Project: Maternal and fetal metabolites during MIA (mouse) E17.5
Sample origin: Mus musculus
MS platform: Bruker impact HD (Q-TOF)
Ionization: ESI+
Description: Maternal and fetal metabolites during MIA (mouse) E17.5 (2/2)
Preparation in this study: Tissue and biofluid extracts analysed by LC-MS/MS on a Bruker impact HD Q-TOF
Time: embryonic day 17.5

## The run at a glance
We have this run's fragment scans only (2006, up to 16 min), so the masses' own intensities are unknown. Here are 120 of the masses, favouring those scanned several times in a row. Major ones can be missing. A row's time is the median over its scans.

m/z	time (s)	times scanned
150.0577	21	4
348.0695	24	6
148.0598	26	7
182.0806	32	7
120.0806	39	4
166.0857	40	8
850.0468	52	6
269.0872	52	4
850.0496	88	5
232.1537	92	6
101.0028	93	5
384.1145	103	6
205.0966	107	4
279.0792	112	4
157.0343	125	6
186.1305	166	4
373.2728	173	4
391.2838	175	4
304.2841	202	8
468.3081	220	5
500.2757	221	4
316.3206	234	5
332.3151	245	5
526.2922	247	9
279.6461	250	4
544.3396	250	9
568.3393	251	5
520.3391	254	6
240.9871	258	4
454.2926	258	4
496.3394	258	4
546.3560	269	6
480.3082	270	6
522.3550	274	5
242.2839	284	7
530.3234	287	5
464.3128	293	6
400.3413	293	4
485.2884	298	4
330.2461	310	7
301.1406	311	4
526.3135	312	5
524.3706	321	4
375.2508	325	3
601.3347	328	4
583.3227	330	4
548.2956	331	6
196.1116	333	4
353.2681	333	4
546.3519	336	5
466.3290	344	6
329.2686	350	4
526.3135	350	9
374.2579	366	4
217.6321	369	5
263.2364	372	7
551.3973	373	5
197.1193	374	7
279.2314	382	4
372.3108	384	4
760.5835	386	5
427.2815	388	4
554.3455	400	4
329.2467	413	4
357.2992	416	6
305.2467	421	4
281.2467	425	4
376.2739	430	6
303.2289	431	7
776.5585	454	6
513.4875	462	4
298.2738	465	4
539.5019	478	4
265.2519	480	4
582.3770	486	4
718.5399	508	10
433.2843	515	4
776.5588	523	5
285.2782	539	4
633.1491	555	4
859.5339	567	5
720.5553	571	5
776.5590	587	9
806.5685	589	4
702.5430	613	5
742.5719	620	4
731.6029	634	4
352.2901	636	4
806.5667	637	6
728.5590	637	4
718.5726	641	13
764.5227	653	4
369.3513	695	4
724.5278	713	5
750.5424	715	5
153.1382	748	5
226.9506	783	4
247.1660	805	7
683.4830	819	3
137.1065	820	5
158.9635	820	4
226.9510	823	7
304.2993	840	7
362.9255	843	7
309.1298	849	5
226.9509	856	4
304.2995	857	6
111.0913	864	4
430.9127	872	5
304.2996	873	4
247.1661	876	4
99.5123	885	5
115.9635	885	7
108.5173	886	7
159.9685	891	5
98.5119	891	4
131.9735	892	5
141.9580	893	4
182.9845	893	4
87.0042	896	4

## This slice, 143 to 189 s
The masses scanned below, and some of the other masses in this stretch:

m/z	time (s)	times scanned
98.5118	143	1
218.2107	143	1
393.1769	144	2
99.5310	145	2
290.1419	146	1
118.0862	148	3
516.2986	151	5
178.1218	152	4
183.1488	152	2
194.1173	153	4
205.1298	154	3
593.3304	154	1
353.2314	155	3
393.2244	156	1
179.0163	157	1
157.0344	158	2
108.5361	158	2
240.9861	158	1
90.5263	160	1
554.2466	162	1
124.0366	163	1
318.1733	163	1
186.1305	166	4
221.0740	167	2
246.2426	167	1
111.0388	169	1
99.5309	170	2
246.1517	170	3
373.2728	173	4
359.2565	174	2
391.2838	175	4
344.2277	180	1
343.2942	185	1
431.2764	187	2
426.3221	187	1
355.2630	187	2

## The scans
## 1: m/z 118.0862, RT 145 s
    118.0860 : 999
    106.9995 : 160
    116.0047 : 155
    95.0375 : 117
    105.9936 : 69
Ion formula C5H12NO2+; adduct and structure open.

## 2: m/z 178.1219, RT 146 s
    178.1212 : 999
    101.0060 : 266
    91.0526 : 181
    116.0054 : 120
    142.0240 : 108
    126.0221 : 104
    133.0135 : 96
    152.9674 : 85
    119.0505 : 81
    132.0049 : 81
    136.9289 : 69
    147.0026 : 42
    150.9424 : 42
Ion formula probably C11H16NO+. This scan alone may not settle the call.

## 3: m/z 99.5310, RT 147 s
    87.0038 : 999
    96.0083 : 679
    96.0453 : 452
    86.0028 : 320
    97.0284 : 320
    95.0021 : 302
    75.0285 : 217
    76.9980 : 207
Not annotated.

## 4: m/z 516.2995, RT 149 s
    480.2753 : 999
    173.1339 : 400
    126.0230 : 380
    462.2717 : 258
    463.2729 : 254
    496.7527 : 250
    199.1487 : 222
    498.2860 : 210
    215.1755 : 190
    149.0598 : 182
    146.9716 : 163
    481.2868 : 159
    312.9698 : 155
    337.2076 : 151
Ion formula C26H46NO7S+; adduct and structure open.

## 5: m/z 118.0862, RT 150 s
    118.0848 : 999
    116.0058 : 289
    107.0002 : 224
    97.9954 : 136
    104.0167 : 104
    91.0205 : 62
Ion formula C5H12NO2+; adduct and structure open.

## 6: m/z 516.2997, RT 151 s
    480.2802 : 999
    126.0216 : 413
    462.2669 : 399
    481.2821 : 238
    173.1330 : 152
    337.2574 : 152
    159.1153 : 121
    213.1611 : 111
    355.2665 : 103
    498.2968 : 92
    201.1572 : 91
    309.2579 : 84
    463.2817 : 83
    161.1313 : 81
Ion formula C26H46NO7S+; adduct and structure open.

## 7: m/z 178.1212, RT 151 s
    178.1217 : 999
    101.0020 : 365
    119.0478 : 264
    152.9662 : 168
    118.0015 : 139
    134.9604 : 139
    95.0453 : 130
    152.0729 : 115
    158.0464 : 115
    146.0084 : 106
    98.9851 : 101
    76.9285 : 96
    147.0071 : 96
Ion formula probably C11H16NO+. This scan alone may not settle the call. Much of the strong signal is not assigned to this ion.

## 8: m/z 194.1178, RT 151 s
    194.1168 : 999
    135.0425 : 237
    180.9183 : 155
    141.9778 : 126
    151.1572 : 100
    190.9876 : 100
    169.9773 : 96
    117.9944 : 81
Ion formula probably C11H16NO2+. This scan alone may not settle the call.

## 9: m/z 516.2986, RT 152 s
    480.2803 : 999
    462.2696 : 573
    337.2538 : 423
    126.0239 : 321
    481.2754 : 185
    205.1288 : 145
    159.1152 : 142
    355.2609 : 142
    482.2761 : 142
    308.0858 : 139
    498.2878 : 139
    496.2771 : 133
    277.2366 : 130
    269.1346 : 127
C26H46NO7S+; most likely C26H45NO7S as [M+H]+. No structure assigned.

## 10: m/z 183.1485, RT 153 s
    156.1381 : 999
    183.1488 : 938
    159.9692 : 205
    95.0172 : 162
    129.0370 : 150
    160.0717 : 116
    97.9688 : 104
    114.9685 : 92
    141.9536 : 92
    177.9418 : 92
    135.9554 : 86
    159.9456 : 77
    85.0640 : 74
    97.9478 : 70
C10H19N2O+; most likely C10H18N2O as [M+H]+. No structure assigned. This scan alone may not settle the call. Confidence 0.92.
Fragment ions:
- 85.0640 = C5H9O+ loss of C5H10N2
- 156.1381 = C9H18NO+ loss of HCN
- 183.1488 = C10H19N2O+ (precursor)

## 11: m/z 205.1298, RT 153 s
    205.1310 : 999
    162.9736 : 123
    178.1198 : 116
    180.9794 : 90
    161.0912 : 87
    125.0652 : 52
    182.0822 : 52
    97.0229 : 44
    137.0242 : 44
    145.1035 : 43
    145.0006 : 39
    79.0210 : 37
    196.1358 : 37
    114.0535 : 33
Elutes with scan 10, and the two masses fit one molecule, C10H18N2O, as [M+H]+ there and [M+Na]+ here. That would make the ion C10H18N2NaO+.

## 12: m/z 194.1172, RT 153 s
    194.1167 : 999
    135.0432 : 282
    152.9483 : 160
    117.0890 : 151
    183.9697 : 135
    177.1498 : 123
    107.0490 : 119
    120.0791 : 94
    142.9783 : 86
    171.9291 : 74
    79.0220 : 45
Ion formula probably C11H16NO2+.

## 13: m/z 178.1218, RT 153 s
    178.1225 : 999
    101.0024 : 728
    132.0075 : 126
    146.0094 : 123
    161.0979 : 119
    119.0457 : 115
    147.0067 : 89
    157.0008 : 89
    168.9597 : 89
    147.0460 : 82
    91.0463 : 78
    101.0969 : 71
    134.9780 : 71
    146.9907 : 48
Ion formula probably C11H16NO+. This scan alone may not settle the call.

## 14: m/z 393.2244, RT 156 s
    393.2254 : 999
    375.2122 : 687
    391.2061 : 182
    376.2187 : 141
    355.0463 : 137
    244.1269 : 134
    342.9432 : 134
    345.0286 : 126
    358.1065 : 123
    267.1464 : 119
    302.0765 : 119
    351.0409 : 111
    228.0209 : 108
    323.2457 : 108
Tentatively 6-keto-PGF1a, CCCCCC(O)C=CC1C(O)CC(O)C1CC(=O)CCCCC(=O)O (C20H34O6, [M+Na]+).

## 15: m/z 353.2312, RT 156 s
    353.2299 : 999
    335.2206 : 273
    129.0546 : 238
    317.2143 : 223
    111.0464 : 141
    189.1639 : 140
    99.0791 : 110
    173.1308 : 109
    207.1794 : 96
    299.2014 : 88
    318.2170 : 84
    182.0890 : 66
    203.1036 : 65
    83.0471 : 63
Ion formula C20H33O5+; adduct and structure open.

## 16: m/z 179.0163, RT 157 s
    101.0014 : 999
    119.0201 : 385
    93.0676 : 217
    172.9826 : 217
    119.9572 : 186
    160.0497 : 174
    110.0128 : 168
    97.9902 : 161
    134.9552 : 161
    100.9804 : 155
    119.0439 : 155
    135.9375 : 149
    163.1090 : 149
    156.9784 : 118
Ion formula probably C4H12NaO2S2+. This ion alone may not settle the call. Much of the strong signal is not assigned to this ion.

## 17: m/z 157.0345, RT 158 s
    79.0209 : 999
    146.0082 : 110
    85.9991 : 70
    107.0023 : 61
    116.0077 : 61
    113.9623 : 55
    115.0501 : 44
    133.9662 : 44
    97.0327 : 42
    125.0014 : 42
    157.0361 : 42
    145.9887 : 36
Ion formula probably C4H13O2S2+. Confidence 0.89.
Fragment ions:
- 79.0209 = C2H7OS+ loss of C2H6OS
- 157.0361 = C4H13O2S2+ (precursor)

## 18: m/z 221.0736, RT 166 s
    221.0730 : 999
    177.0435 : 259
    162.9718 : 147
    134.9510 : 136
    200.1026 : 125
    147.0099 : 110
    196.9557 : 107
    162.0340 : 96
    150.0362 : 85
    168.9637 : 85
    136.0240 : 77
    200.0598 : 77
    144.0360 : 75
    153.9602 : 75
Ion formula probably C11H13N2OS+.

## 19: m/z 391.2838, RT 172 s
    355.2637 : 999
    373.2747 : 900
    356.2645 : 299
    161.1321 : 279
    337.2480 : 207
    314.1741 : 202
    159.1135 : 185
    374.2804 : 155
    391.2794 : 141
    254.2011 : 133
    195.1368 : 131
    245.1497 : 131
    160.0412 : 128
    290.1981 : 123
Ion formula C24H39O4+; adduct and structure open.

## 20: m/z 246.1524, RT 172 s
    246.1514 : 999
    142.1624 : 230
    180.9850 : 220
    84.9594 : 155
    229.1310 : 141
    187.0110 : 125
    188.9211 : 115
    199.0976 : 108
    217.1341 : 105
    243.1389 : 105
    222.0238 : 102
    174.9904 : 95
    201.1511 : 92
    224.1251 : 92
Ion formula probably C12H24NO2S+. This scan alone may not settle the call.

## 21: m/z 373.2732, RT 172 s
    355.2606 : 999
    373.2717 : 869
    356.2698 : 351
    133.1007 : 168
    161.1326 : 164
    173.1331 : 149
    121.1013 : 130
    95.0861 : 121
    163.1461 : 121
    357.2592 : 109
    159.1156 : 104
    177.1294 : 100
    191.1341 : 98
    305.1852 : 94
Ion formula C24H37O3+; adduct and structure open. Confidence 1.00. Likely class: Steroids and steroid derivatives.
Fragment ions:
- 95.0861 = C7H11+
- 121.1013 = C9H13+
- 133.1007 = C10H13+
- 159.1156 = C12H15+
- 161.1326 = C12H17+
- 355.2606 = C24H35O2+ loss of H2O
- 356.2698 = C24H36O2+•
- 373.2717 = C24H37O3+ (precursor)

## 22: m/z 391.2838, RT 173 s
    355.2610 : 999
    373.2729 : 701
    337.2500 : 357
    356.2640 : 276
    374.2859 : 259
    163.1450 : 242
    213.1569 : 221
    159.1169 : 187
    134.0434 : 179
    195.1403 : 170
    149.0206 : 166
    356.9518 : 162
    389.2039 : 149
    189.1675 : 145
Ion formula C24H39O4+; adduct and structure open. Much of the strong signal is not assigned to this ion.

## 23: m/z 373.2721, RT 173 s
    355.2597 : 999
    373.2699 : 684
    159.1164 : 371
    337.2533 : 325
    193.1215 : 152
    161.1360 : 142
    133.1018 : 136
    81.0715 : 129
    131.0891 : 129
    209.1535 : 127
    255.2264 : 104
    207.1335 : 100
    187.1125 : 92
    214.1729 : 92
Ion formula C24H37O3+; adduct and structure open. Confidence 0.98. Likely class: Steroids and steroid derivatives.
Fragment ions:
- 159.1164 = C12H15+
- 193.1215 = C12H17O2+ loss of C12H20O
- 209.1535 = C13H21O2+ loss of C11H16O
- 337.2533 = C24H33O+ loss of 2 H2O
- 355.2597 = C24H35O2+ loss of H2O
- 373.2699 = C24H37O3+ (precursor)

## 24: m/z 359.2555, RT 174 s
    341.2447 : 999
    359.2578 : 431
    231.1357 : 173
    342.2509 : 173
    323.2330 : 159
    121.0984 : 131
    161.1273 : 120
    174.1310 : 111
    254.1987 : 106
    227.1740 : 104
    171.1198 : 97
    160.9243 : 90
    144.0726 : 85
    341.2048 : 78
Ion formula probably C23H35O3+. This scan alone may not settle the call. Confidence 0.86.
Possible structures for C23H34O3 [M+H]+ (probability):
- CC12CCCCC1CCC1C2CCC2(C)C(C3=CC(=O)OC3)CCC12O, p=12%
- other, p=88%
Fragment ions:
- 231.1357 = C15H19O2+ loss of C8H16O
- 341.2447 = C23H33O2+ loss of H2O
- 359.2578 = C23H35O3+ (precursor)

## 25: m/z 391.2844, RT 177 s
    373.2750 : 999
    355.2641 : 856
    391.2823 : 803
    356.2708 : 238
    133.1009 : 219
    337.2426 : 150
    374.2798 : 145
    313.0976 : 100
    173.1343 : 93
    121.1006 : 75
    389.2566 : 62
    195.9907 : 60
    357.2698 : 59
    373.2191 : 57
C24H39O4+; most likely C24H38O4 as [M+H]+. No structure assigned.

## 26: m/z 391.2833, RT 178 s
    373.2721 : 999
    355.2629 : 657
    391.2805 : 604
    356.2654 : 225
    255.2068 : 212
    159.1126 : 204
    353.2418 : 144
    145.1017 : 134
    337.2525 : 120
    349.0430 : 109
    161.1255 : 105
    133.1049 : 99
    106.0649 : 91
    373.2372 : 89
Ion formula C24H39O4+; adduct and structure open. Confidence 1.00. Likely class: Steroids and steroid derivatives.
Fragment ions:
- 337.2525 = C24H33O+ loss of 3 H2O
- 355.2629 = C24H35O2+ loss of 2 H2O
- 373.2721 = C24H37O3+ loss of H2O
- 391.2805 = C24H39O4+ (precursor)

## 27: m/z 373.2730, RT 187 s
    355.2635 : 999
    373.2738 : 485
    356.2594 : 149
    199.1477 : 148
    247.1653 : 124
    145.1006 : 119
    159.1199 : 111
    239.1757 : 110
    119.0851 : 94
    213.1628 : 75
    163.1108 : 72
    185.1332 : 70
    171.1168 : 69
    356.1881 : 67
Comes out with scan 25, and the two masses fit one molecule, C24H38O4, as [M+H]+ there and [M+H-H2O]+ here. The ion is then C24H37O3+.
Fragment ions:
- 119.0851 = C9H11+
- 145.1006 = C11H13+
- 163.1108 = C11H15O+
- 171.1168 = C13H15+
- 199.1477 = C15H19+ loss of C9H18O3
- 213.1628 = C16H21+ loss of C8H16O3
- 355.2635 = C24H35O2+ loss of H2O
- 373.2738 = C24H37O3+ (precursor)

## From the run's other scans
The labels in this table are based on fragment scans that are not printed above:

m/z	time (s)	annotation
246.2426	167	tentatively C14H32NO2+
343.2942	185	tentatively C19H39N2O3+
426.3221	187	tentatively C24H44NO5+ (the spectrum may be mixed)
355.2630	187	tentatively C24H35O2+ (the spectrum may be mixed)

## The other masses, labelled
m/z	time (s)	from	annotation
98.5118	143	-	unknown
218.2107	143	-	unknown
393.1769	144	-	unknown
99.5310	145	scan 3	unknown
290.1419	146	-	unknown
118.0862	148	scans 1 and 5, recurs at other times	probably C5H12NO2+ (perhaps background, or a peak's tail)
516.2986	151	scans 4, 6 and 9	probably C26H45NO7S [M+H]+
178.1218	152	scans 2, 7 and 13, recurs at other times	tentatively C11H16NO+ (perhaps background, or a peak's tail)
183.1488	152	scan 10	probably C10H18N2O [M+H]+
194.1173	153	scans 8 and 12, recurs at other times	tentatively C11H16NO2+ (perhaps background, or a peak's tail)
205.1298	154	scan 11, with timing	probably [M+Na]+ of the molecule that gives 183.1488 (C10H18N2O)
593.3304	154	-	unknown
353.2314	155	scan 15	probably C20H33O5+
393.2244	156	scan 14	tentatively 6-keto-PGF1a, C20H34O6 [M+Na]+
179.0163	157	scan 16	tentatively C4H12NaO2S2+ (the spectrum may be mixed)
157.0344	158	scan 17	tentatively C4H13O2S2+
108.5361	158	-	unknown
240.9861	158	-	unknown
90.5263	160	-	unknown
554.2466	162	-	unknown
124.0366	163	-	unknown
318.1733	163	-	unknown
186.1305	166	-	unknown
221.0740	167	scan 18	tentatively C11H13N2OS+
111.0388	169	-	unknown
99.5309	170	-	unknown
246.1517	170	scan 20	tentatively C12H24NO2S+
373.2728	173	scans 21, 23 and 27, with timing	probably [M+H-H2O]+ of the molecule that gives 391.2838 (C24H38O4)
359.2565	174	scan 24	tentatively C23H35O3+
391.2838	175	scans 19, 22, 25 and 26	probably C24H38O4 [M+H]+
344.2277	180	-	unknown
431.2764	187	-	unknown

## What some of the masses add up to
- At 152 s, 2 masses probably come from one molecule, C10H18N2O: 183.1488 [M+H]+ and 205.1298 [M+Na]+.
- At 175 s, 2 masses probably come from one molecule, C24H38O4: 391.2838 [M+H]+ and 373.2728 [M+H-H2O]+.